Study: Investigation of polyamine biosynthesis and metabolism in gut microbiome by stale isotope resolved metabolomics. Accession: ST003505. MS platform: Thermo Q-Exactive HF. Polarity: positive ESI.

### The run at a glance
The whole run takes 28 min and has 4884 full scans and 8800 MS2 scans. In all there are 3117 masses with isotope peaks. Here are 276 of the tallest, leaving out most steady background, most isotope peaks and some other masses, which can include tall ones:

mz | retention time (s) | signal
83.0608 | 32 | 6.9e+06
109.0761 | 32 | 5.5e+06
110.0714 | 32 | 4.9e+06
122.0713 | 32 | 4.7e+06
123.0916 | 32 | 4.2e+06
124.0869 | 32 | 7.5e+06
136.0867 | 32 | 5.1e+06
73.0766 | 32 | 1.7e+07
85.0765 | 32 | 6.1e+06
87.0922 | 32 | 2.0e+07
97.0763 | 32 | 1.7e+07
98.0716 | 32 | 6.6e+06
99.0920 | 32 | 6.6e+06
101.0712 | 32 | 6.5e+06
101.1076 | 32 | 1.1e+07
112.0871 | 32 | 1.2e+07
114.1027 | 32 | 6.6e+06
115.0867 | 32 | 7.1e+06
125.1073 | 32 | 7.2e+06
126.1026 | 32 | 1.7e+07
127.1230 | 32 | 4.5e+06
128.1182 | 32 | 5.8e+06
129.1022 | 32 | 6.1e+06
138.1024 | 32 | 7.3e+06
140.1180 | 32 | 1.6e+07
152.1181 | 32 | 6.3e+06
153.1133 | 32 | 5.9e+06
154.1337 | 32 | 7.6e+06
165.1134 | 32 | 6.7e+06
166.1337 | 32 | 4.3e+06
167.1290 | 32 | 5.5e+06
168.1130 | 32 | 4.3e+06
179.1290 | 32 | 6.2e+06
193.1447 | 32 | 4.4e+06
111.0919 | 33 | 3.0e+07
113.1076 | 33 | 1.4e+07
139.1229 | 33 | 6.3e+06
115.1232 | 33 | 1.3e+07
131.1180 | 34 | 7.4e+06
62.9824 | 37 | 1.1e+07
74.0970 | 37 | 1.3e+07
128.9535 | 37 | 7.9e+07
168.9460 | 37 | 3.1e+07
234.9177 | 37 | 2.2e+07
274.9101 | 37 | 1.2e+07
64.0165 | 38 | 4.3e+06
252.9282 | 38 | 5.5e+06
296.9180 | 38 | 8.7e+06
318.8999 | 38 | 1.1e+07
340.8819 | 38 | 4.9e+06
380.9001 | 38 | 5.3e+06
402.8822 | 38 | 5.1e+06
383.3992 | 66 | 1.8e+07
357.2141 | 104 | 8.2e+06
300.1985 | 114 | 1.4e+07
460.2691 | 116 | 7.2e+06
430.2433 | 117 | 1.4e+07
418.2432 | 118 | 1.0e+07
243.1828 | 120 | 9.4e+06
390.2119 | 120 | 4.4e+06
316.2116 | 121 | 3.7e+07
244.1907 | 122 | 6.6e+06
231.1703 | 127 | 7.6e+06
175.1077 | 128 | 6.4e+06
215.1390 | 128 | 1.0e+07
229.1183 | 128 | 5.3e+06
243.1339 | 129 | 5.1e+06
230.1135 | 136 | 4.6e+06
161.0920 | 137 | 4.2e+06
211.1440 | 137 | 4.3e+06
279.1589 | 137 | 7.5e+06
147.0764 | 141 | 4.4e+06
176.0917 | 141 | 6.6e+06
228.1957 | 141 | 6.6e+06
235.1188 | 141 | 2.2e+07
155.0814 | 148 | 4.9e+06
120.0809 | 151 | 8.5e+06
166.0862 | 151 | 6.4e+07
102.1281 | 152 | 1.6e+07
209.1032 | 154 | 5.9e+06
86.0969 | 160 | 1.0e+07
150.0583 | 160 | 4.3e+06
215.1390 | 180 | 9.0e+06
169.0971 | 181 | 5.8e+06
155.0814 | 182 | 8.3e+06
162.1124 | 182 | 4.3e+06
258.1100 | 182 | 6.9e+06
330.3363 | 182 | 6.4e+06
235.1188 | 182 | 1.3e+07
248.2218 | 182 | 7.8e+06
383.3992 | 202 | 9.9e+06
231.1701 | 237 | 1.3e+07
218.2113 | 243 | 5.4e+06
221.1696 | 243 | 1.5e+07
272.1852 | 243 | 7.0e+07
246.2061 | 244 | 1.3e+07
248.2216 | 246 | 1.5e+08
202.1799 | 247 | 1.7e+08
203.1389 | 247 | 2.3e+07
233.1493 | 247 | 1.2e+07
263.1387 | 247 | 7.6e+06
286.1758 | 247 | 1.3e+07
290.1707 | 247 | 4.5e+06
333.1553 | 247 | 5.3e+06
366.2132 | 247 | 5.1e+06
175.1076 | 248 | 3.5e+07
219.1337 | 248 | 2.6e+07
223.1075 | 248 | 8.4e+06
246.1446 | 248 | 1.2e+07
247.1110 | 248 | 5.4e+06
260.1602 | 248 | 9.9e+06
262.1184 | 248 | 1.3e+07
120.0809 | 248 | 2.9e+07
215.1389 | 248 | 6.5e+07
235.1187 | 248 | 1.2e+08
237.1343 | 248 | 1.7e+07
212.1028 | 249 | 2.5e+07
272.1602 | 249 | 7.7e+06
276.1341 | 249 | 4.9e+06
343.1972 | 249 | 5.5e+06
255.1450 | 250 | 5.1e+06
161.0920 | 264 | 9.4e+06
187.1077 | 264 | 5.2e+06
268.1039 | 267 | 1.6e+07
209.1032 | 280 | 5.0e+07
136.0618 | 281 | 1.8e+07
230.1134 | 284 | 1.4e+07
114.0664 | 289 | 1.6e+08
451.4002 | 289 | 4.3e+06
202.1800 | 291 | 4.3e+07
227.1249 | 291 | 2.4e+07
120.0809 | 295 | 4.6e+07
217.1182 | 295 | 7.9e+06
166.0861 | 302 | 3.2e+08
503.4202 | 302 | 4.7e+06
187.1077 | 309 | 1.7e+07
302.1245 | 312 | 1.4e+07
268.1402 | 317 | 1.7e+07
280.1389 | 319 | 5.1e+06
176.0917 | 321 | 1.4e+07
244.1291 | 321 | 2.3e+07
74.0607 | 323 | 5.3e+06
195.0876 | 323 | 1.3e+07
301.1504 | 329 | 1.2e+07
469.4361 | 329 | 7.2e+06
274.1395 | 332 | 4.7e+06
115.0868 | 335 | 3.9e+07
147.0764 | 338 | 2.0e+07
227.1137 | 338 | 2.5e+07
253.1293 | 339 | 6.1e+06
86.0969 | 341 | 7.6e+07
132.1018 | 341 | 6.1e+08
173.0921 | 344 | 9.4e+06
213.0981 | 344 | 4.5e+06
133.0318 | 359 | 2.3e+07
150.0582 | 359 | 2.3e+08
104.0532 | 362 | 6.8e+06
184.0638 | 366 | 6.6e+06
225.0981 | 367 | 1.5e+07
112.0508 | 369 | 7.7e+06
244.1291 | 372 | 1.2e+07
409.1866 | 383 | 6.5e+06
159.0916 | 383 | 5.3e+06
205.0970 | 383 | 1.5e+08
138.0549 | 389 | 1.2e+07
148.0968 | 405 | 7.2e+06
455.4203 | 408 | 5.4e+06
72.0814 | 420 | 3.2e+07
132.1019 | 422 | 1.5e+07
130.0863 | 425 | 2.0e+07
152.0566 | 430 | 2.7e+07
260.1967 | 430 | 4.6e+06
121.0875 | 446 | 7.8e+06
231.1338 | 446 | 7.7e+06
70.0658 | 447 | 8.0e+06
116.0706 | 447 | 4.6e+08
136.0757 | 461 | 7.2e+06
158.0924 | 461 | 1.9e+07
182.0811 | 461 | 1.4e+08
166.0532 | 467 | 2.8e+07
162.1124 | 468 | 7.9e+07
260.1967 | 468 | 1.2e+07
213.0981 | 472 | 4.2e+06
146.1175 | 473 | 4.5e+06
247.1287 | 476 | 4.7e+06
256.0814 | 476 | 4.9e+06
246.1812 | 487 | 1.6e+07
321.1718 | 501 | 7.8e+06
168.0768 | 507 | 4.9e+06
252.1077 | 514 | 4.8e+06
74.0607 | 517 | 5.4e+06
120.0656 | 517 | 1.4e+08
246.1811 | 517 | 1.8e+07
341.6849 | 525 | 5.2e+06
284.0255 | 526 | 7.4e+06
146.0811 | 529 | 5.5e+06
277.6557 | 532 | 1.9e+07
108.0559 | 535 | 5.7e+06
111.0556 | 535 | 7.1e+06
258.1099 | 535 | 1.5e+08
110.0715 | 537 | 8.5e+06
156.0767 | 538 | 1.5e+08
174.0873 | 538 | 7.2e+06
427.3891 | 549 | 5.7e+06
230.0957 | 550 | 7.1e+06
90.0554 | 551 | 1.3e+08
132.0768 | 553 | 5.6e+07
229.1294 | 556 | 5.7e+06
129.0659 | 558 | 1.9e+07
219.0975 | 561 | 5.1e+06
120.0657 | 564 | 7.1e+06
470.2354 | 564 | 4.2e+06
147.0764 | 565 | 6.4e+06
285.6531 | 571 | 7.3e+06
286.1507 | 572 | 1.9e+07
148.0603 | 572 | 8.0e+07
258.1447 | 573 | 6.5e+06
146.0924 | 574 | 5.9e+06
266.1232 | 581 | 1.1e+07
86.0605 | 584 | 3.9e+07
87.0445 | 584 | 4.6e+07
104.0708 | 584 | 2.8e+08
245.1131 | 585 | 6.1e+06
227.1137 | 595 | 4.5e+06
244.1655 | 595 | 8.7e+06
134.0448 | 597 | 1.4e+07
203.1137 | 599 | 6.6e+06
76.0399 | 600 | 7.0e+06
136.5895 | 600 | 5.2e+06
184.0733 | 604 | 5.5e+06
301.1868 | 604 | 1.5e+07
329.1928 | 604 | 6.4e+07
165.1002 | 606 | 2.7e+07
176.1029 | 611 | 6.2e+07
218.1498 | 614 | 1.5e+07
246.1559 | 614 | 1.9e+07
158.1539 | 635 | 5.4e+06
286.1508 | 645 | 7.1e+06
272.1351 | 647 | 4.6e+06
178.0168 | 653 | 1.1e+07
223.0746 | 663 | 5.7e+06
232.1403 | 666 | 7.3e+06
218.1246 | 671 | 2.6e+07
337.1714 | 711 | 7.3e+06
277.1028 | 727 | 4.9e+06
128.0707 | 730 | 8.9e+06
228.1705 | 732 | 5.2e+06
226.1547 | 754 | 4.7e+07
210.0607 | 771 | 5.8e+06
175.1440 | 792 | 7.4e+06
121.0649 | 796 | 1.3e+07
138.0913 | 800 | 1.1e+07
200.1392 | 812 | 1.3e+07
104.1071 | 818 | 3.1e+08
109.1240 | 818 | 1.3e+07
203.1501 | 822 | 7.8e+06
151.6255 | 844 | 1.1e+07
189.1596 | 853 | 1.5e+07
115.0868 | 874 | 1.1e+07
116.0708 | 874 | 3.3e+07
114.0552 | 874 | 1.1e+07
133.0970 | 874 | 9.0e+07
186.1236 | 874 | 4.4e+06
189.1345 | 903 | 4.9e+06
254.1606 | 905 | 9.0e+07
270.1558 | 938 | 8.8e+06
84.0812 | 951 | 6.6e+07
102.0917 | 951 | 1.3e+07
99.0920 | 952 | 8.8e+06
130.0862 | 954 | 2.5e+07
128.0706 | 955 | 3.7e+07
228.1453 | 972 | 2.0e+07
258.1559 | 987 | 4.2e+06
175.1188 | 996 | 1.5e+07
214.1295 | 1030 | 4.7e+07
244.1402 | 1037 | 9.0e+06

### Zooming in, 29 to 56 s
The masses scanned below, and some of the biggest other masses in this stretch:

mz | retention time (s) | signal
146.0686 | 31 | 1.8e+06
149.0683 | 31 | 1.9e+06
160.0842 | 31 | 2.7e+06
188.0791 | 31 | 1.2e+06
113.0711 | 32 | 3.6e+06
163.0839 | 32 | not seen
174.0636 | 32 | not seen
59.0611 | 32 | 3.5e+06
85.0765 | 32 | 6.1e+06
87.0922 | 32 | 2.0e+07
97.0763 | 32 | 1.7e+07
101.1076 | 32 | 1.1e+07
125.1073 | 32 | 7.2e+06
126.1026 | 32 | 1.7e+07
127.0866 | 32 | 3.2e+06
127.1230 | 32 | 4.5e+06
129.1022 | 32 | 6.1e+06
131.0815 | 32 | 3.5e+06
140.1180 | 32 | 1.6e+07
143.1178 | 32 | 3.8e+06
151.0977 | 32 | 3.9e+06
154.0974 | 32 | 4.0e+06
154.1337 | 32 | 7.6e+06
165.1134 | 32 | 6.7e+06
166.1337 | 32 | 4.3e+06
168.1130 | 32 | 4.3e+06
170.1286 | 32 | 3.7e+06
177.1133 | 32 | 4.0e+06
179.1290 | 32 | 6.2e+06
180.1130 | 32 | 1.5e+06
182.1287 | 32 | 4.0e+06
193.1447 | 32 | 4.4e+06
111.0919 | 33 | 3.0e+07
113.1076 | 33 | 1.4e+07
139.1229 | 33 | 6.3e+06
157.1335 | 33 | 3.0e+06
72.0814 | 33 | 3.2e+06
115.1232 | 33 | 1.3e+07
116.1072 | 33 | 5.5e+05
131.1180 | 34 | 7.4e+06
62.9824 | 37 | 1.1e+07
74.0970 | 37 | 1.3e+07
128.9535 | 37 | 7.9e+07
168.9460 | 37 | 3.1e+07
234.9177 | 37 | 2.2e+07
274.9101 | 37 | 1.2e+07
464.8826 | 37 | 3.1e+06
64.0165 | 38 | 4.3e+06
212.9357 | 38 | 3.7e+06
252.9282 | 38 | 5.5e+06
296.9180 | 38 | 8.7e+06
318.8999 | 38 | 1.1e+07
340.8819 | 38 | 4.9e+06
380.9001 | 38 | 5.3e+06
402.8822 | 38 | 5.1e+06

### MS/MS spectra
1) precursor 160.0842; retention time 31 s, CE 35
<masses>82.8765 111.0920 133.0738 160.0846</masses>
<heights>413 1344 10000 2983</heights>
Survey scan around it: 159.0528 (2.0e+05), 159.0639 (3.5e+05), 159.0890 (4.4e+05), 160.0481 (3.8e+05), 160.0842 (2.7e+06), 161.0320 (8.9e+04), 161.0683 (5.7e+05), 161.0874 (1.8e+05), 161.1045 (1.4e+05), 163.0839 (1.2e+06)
Tentative composition C7H11N3Na+.
Fragment ions: m/z 111.0920 C6H11N2+; m/z 133.0738 C6H10N2Na+; m/z 160.0846 precursor

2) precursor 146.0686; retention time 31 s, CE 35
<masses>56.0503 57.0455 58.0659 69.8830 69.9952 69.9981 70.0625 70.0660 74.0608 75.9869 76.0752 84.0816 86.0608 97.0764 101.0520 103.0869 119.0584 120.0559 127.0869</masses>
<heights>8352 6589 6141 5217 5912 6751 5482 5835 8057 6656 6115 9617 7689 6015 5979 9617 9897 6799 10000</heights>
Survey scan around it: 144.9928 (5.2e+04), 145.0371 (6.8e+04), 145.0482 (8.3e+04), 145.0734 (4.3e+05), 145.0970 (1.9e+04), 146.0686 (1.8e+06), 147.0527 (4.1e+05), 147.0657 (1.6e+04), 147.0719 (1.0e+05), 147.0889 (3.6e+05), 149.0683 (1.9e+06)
Tentative composition C6H9N3Na+. Another ion of the same compound would help confirm this. Much of the strong signal is not assigned to this ion.

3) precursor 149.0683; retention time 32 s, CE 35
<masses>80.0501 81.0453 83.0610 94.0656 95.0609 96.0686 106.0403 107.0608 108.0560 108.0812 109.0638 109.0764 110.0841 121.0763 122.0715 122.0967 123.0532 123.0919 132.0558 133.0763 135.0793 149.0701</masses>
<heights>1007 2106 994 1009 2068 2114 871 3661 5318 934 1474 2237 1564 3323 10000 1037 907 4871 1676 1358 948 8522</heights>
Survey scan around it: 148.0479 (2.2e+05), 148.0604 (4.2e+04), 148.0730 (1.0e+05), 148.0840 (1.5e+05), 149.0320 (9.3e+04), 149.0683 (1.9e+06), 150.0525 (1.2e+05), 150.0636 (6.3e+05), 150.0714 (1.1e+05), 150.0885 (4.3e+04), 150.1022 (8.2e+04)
Tentative composition C6H10N2NaO+. Another ion of the same compound would help confirm this.

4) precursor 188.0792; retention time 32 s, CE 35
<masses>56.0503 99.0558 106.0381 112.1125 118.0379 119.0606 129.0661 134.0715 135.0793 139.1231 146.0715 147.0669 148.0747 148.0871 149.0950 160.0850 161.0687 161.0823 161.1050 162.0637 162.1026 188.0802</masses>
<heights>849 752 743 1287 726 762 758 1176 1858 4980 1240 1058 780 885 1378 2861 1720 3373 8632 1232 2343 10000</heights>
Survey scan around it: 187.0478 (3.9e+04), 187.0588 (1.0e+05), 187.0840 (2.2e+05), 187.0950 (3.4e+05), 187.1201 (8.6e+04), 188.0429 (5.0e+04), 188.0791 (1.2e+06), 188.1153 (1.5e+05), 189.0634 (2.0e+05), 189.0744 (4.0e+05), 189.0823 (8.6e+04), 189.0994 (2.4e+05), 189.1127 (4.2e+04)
The ion is C8H11N3NaO+. Another ion of the same compound would help confirm this.

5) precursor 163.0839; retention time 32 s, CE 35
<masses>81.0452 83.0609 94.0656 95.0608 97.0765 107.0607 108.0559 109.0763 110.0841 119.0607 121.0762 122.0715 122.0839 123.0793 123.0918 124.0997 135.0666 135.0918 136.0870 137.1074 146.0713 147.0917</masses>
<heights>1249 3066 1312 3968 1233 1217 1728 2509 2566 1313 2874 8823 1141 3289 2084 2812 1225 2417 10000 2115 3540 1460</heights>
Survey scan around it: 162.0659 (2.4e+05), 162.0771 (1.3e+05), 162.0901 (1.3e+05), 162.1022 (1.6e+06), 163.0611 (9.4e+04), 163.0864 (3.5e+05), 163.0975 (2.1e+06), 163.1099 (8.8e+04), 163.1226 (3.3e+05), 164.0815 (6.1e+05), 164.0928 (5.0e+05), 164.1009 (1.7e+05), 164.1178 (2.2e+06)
Fragments with one fitting formula: 135.0666 C6H7N4+, 123.0918 C7H11N2+, 122.0715 C6H8N3+, 121.0762 C7H9N2+, 119.0607 C7H7N2+, 109.0763 C6H9N2+, 108.0559 C5H6N3+, 107.0607 C6H7N2+, 97.0765 C5H9N2+, 95.0608 C5H7N2+, 94.0656 C6H8N+, 83.0609 C4H7N2+, 81.0452 C4H5N2+. Formula: undetermined. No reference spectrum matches. The spectrum may be mixed.

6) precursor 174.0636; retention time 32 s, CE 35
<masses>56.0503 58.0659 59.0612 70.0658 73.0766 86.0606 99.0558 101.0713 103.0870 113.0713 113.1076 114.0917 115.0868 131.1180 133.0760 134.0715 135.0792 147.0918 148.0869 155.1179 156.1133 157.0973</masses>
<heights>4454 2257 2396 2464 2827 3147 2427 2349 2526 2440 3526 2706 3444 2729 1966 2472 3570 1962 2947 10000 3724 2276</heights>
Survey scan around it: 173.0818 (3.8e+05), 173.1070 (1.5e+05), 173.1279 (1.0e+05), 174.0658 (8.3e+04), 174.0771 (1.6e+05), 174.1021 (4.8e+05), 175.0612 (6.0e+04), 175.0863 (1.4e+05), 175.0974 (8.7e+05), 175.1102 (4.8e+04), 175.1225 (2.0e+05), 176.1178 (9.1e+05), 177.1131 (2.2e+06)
Fragments with one fitting formula: 134.0715 C7H8N3+, 113.0713 C5H9N2O+, 101.0713 C4H9N2O+, 99.0558 C4H7N2O+, 70.0658 C4H8N+. Often a marker: 70.0658 (proline immonium); isomers are possible. Formula: undetermined. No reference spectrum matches. The spectrum may be mixed.

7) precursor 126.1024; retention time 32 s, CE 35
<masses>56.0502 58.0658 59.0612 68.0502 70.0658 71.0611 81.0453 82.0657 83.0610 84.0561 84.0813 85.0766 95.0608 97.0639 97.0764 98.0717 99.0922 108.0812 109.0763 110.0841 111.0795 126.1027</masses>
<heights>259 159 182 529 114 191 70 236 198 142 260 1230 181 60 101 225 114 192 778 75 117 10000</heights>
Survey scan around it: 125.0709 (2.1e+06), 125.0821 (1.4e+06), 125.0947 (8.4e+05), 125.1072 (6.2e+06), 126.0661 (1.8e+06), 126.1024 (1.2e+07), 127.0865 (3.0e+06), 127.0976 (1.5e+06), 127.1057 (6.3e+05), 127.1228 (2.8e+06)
The ion is C6H12N3+.
Fragment ions: m/z 56.0502 C3H6N+; m/z 58.0658 C3H8N+; m/z 59.0612 C2H7N2+; m/z 68.0502 C4H6N+; m/z 70.0658 C4H8N+; m/z 71.0611 C3H7N2+; m/z 81.0453 C4H5N2+; m/z 82.0657 C5H8N+; m/z 83.0610 C4H7N2+; m/z 84.0561 C3H6N3+; m/z 84.0813 C5H10N+; m/z 85.0766 C4H9N2+; m/z 95.0608 C5H7N2+; m/z 97.0764 C5H9N2+; m/z 98.0717 C4H8N3+; m/z 99.0922 C5H11N2+; m/z 109.0763 C6H9N2+; m/z 126.1027 precursor

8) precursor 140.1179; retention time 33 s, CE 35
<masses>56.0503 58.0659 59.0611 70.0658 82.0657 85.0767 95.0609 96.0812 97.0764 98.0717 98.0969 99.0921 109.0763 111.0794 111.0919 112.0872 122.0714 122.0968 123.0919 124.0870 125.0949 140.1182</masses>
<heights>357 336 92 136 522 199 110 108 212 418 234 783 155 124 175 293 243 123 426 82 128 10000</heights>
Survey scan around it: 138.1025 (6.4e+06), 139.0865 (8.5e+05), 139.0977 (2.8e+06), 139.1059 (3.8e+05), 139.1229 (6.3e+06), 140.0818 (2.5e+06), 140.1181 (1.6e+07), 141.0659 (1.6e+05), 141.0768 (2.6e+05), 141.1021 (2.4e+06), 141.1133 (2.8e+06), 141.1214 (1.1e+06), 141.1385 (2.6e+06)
The ion is C7H14N3+.
Fragment ions: m/z 56.0503 C3H6N+; m/z 58.0659 C3H8N+; m/z 59.0611 C2H7N2+; m/z 70.0658 C4H8N+; m/z 82.0657 C5H8N+; m/z 85.0767 C4H9N2+; m/z 95.0609 C5H7N2+; m/z 96.0812 C6H10N+; m/z 97.0764 C5H9N2+; m/z 98.0717 C4H8N3+; m/z 98.0969 C6H12N+; m/z 99.0921 C5H11N2+; m/z 109.0763 C6H9N2+; m/z 111.0919 C6H11N2+; m/z 112.0872 C5H10N3+; m/z 123.0919 C7H11N2+; m/z 124.0870 C6H10N3+; m/z 140.1182 precursor

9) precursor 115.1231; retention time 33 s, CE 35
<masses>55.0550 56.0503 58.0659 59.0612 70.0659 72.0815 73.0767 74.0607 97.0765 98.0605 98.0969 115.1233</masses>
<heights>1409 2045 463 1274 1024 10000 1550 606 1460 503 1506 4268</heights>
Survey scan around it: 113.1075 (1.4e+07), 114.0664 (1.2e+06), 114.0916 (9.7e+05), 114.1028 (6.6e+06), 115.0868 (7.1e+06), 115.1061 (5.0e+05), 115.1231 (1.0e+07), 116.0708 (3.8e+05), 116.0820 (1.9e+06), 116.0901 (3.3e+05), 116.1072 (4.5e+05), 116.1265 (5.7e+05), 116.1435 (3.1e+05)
Ion C6H15N2+, likely [M+H]+ of C6H14N2; structure open.
Fragment ions: m/z 55.0550 C4H7+; m/z 56.0503 C3H6N+; m/z 58.0659 C3H8N+; m/z 59.0612 C2H7N2+; m/z 70.0659 C4H8N+; m/z 72.0815 C4H10N+; m/z 73.0767 C3H9N2+; m/z 98.0969 C6H12N+; m/z 115.1233 precursor

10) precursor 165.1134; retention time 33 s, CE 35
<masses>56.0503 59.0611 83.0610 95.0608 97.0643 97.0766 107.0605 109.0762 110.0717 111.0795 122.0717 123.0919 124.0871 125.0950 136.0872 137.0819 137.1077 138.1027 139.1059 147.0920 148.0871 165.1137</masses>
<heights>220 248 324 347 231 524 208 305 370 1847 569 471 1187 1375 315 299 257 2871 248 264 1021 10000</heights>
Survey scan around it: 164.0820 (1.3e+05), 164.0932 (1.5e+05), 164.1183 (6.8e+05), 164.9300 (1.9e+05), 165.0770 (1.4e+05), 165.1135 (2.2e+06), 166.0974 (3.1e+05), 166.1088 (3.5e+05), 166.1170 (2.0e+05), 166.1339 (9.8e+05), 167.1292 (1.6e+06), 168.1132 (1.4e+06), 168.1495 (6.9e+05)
The ion is C8H13N4+.
Fragment ions: m/z 56.0503 C3H6N+; m/z 59.0611 C2H7N2+; m/z 83.0610 C4H7N2+; m/z 95.0608 C5H7N2+; m/z 97.0766 C5H9N2+; m/z 107.0605 C6H7N2+; m/z 109.0762 C6H9N2+; m/z 110.0717 C5H8N3+; m/z 122.0717 C6H8N3+; m/z 123.0919 C7H11N2+; m/z 124.0871 C6H10N3+; m/z 136.0872 C7H10N3+; m/z 137.0819 C6H9N4+; m/z 138.1027 C7H12N3+; m/z 148.0871 C8H10N3+; m/z 165.1137 precursor

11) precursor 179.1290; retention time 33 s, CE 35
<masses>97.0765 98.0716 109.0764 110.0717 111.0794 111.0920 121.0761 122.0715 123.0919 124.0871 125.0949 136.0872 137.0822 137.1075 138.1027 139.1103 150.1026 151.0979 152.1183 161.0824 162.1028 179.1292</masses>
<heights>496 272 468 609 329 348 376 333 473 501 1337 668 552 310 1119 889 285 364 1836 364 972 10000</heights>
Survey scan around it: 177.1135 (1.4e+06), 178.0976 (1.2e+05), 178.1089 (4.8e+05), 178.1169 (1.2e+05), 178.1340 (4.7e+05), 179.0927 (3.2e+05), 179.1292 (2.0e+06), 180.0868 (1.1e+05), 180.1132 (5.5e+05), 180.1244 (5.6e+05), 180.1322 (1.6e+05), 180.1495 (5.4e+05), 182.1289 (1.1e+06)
The ion is C9H15N4+.
Fragment ions: m/z 97.0765 C5H9N2+; m/z 98.0716 C4H8N3+; m/z 109.0764 C6H9N2+; m/z 110.0717 C5H8N3+; m/z 111.0920 C6H11N2+; m/z 121.0761 C7H9N2+; m/z 122.0715 C6H8N3+; m/z 123.0919 C7H11N2+; m/z 124.0871 C6H10N3+; m/z 136.0872 C7H10N3+; m/z 137.0822 C6H9N4+; m/z 137.1075 C8H13N2+; m/z 138.1027 C7H12N3+; m/z 150.1026 C8H12N3+; m/z 151.0979 C7H11N4+; m/z 152.1183 C8H14N3+; m/z 162.1028 C9H12N3+; m/z 179.1292 precursor

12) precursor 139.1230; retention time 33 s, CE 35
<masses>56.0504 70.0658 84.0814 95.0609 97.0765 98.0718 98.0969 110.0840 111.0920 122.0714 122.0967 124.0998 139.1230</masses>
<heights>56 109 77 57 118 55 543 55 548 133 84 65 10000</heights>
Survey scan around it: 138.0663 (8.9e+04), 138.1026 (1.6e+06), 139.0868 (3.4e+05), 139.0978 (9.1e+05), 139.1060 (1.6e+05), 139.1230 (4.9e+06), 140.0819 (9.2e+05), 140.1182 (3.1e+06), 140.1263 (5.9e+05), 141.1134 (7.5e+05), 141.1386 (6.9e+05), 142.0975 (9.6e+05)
The ion is C8H15N2+.
Fragment ions: m/z 56.0504 C3H6N+; m/z 70.0658 C4H8N+; m/z 84.0814 C5H10N+; m/z 95.0609 C5H7N2+; m/z 97.0765 C5H9N2+; m/z 98.0969 C6H12N+; m/z 111.0920 C6H11N2+; m/z 122.0967 C8H12N+; m/z 139.1230 precursor

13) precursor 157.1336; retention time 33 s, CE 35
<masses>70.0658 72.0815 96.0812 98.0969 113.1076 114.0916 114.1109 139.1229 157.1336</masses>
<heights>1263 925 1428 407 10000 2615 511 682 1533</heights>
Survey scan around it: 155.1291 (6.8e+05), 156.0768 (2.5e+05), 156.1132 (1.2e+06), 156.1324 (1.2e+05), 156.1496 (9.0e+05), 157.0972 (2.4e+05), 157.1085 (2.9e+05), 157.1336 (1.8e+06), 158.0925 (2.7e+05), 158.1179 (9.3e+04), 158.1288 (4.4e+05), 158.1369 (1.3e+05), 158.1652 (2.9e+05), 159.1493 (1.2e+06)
Ion C8H17N2O+, likely [M+H]+ of C8H16N2O; structure open.
Fragment ions: m/z 70.0658 C4H8N+; m/z 72.0815 C4H10N+; m/z 96.0812 C6H10N+; m/z 98.0969 C6H12N+; m/z 113.1076 C6H13N2+; m/z 114.0916 C6H12NO+; m/z 139.1229 C8H15N2+; m/z 157.1336 precursor

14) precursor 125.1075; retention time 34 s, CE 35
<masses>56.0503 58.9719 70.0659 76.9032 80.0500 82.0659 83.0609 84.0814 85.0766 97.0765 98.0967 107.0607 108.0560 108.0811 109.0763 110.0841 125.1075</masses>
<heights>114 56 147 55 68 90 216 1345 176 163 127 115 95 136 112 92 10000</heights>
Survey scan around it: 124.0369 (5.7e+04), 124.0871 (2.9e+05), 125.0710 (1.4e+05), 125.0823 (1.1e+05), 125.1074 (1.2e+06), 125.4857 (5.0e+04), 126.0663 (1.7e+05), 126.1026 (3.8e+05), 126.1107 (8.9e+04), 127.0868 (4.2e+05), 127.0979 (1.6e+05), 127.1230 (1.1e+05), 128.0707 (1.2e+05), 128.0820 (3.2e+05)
The ion is C7H13N2+.
Fragment ions: m/z 56.0503 C3H6N+; m/z 70.0659 C4H8N+; m/z 80.0500 C5H6N+; m/z 82.0659 C5H8N+; m/z 83.0609 C4H7N2+; m/z 84.0814 C5H10N+; m/z 85.0766 C4H9N2+; m/z 97.0765 C5H9N2+; m/z 98.0967 C6H12N+; m/z 108.0811 C7H10N+; m/z 109.0763 C6H9N2+; m/z 125.1075 precursor

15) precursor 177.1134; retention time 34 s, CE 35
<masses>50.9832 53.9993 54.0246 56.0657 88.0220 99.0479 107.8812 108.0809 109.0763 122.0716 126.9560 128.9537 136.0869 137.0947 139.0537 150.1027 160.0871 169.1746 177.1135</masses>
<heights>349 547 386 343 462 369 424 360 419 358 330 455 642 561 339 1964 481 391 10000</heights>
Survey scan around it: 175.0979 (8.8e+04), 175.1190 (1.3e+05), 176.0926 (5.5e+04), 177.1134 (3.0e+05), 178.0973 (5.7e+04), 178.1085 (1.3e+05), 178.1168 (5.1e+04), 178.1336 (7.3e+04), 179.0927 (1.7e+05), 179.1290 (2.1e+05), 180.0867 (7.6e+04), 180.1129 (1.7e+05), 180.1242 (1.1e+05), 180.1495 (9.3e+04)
The ion is C9H13N4+.
Fragment ions: m/z 108.0809 C7H10N+; m/z 109.0763 C6H9N2+; m/z 122.0716 C6H8N3+; m/z 136.0869 C7H10N3+; m/z 137.0947 C7H11N3+•; m/z 150.1027 C8H12N3+; m/z 160.0871 C9H10N3+; m/z 177.1135 precursor

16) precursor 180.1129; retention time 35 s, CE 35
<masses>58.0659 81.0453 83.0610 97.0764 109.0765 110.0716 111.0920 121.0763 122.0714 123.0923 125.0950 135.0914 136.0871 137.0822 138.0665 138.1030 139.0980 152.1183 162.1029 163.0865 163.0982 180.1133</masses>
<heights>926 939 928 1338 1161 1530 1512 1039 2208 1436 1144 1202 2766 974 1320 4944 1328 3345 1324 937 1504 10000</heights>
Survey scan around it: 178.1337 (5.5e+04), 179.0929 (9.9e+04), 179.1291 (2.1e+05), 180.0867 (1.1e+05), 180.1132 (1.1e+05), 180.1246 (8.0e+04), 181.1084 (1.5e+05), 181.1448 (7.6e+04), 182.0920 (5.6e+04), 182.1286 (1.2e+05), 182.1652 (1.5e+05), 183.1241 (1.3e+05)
The ion is C9H14N3O+.
Fragment ions: m/z 58.0659 C3H8N+; m/z 81.0453 C4H5N2+; m/z 83.0610 C4H7N2+; m/z 97.0764 C5H9N2+; m/z 109.0765 C6H9N2+; m/z 110.0716 C5H8N3+; m/z 111.0920 C6H11N2+; m/z 121.0763 C7H9N2+; m/z 122.0714 C6H8N3+; m/z 123.0923 C7H11N2+; m/z 135.0914 C8H11N2+; m/z 136.0871 C7H10N3+; m/z 138.0665 C6H8N3O+; m/z 138.1030 C7H12N3+; m/z 152.1183 C8H14N3+; m/z 162.1029 C9H12N3+; m/z 163.0865 C9H11N2O+; m/z 180.1133 precursor

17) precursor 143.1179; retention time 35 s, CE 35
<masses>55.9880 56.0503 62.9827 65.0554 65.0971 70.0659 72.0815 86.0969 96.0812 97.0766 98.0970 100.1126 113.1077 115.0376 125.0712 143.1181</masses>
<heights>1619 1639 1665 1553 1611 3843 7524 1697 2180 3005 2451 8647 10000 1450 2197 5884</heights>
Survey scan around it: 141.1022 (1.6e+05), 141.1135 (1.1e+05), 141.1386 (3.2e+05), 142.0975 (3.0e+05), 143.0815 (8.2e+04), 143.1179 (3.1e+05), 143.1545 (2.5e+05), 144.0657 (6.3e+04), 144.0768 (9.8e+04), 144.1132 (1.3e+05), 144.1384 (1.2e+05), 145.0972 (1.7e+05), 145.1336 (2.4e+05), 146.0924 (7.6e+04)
The ion is C7H15N2O+.
Fragment ions: m/z 56.0503 C3H6N+; m/z 70.0659 C4H8N+; m/z 72.0815 C4H10N+; m/z 86.0969 C5H12N+; m/z 96.0812 C6H10N+; m/z 97.0766 C5H9N2+; m/z 98.0970 C6H12N+; m/z 100.1126 C6H14N+; m/z 113.1077 C6H13N2+; m/z 143.1181 precursor

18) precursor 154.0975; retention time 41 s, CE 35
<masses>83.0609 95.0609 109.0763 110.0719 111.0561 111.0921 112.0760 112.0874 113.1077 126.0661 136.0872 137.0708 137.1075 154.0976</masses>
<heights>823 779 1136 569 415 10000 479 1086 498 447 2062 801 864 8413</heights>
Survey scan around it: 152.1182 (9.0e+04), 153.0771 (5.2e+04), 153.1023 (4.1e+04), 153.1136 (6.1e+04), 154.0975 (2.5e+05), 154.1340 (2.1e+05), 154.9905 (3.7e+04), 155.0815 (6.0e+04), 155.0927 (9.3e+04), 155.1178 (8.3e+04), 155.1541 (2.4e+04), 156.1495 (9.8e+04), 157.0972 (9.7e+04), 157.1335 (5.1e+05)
Ion C7H12N3O+, likely [M+H]+ of C7H11N3O; structure open.
Fragment ions: m/z 83.0609 C4H7N2+; m/z 95.0609 C5H7N2+; m/z 109.0763 C6H9N2+; m/z 110.0719 C5H8N3+; m/z 111.0561 C5H7N2O+; m/z 111.0921 C6H11N2+; m/z 112.0760 C6H10NO+; m/z 112.0874 C5H10N3+; m/z 126.0661 C5H8N3O+; m/z 136.0872 C7H10N3+; m/z 137.0708 C7H9N2O+; m/z 154.0976 precursor

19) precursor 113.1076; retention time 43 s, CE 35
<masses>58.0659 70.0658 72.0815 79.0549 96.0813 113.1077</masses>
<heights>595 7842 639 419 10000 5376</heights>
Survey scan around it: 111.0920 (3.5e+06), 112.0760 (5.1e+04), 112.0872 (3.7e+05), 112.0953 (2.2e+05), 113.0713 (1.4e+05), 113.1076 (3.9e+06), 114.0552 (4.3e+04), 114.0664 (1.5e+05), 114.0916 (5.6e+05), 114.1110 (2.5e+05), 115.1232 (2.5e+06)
Ion C6H13N2+, likely [M+H]+ of C6H12N2; structure open.
Fragment ions: m/z 58.0659 C3H8N+; m/z 70.0658 C4H8N+; m/z 72.0815 C4H10N+; m/z 96.0813 C6H10N+; m/z 113.1077 precursor

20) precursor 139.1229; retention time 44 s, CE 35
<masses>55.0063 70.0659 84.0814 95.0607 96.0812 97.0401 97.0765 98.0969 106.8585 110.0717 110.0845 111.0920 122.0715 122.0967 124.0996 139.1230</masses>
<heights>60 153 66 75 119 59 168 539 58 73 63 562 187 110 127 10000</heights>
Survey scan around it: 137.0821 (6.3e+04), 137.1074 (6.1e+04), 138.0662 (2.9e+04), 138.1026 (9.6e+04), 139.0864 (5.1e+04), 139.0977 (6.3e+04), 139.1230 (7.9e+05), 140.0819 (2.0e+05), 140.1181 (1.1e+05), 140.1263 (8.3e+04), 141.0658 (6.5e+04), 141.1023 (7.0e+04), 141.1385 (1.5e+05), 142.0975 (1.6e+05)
The ion is C8H15N2+.
Fragment ions: m/z 70.0659 C4H8N+; m/z 84.0814 C5H10N+; m/z 95.0607 C5H7N2+; m/z 96.0812 C6H10N+; m/z 97.0765 C5H9N2+; m/z 98.0969 C6H12N+; m/z 111.0920 C6H11N2+; m/z 122.0967 C8H12N+; m/z 139.1230 precursor

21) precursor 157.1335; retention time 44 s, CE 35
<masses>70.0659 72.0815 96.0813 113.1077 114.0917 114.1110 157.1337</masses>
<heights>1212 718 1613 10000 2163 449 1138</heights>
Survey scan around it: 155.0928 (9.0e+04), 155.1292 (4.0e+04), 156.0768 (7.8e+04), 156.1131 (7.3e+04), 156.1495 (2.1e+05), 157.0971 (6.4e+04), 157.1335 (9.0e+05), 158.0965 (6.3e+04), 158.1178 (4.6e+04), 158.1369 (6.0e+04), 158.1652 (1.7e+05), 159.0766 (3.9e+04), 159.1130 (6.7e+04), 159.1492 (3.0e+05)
Ion C8H17N2O+, likely [M+H]+ of C8H16N2O; structure open.
Fragment ions: m/z 70.0659 C4H8N+; m/z 72.0815 C4H10N+; m/z 96.0813 C6H10N+; m/z 113.1077 C6H13N2+; m/z 114.0917 C6H12NO+; m/z 157.1337 precursor

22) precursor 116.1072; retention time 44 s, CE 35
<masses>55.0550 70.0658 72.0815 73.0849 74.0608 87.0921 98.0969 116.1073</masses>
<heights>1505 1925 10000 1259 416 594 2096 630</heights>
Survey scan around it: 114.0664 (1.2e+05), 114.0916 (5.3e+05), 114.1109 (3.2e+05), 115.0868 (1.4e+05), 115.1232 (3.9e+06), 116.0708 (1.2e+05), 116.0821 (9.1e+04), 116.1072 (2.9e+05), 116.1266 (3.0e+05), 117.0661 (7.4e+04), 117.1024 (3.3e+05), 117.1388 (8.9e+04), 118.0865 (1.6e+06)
The ion is C6H14NO+.
Fragment ions: m/z 55.0550 C4H7+; m/z 70.0658 C4H8N+; m/z 72.0815 C4H10N+; m/z 74.0608 C3H8NO+; m/z 98.0969 C6H12N+; m/z 116.1073 precursor

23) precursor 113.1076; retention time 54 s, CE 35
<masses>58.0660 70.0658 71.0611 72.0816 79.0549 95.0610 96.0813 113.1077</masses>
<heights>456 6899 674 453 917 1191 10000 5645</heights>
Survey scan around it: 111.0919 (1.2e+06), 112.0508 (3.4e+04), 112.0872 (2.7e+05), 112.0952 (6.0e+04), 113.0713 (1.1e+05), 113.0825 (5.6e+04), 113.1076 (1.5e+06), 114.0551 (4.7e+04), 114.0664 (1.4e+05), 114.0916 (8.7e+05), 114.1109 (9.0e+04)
Ion C6H13N2+, likely [M+H]+ of C6H12N2; structure open.
Fragment ions: m/z 58.0660 C3H8N+; m/z 70.0658 C4H8N+; m/z 71.0611 C3H7N2+; m/z 72.0816 C4H10N+; m/z 96.0813 C6H10N+; m/z 113.1077 precursor

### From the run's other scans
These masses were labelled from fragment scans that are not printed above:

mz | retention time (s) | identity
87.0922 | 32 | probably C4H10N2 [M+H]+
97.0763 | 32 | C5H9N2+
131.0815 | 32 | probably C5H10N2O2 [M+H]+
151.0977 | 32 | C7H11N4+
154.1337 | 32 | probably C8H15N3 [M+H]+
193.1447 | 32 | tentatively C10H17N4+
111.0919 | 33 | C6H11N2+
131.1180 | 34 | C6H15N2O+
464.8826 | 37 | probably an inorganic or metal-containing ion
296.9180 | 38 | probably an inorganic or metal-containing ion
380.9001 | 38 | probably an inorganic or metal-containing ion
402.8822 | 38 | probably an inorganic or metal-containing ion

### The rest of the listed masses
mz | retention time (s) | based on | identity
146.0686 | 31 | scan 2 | tentatively C6H9N3Na+ (the spectrum may be mixed)
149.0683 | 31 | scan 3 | tentatively C6H10N2NaO+
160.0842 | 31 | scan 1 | tentatively C7H11N3Na+
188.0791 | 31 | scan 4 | probably C8H11N3NaO+
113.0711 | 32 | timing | probably [M+H-H2O]+ of the molecule that gives 131.0815 (C5H10N2O2)
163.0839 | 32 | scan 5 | no label
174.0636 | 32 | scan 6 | no label
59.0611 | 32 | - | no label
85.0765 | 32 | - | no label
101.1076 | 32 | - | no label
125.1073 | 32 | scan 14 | C7H13N2+
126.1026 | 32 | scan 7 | C6H12N3+
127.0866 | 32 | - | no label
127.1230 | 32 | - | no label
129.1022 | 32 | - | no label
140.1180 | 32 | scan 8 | C7H14N3+
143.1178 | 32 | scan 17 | C7H15N2O+
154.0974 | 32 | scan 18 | probably C7H11N3O [M+H]+
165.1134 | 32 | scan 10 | C8H13N4+
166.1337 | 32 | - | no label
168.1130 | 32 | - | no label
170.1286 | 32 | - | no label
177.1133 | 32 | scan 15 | C9H13N4+
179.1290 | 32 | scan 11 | C9H15N4+
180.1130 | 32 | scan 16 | C9H14N3O+
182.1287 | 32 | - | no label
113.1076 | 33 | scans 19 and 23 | probably C6H12N2 [M+H]+
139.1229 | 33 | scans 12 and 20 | C8H15N2+
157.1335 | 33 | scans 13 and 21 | probably C8H16N2O [M+H]+
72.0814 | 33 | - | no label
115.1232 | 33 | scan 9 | probably C6H14N2 [M+H]+
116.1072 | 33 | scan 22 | C6H14NO+
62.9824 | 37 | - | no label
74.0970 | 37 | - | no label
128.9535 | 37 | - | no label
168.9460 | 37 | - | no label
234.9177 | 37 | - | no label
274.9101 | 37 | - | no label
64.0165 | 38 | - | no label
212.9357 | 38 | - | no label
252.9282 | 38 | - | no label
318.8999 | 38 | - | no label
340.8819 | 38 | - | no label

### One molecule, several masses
- At 32 s, 2 masses probably come from one molecule, C5H10N2O2: 131.0815 [M+H]+ and 113.0711 [M+H-H2O]+.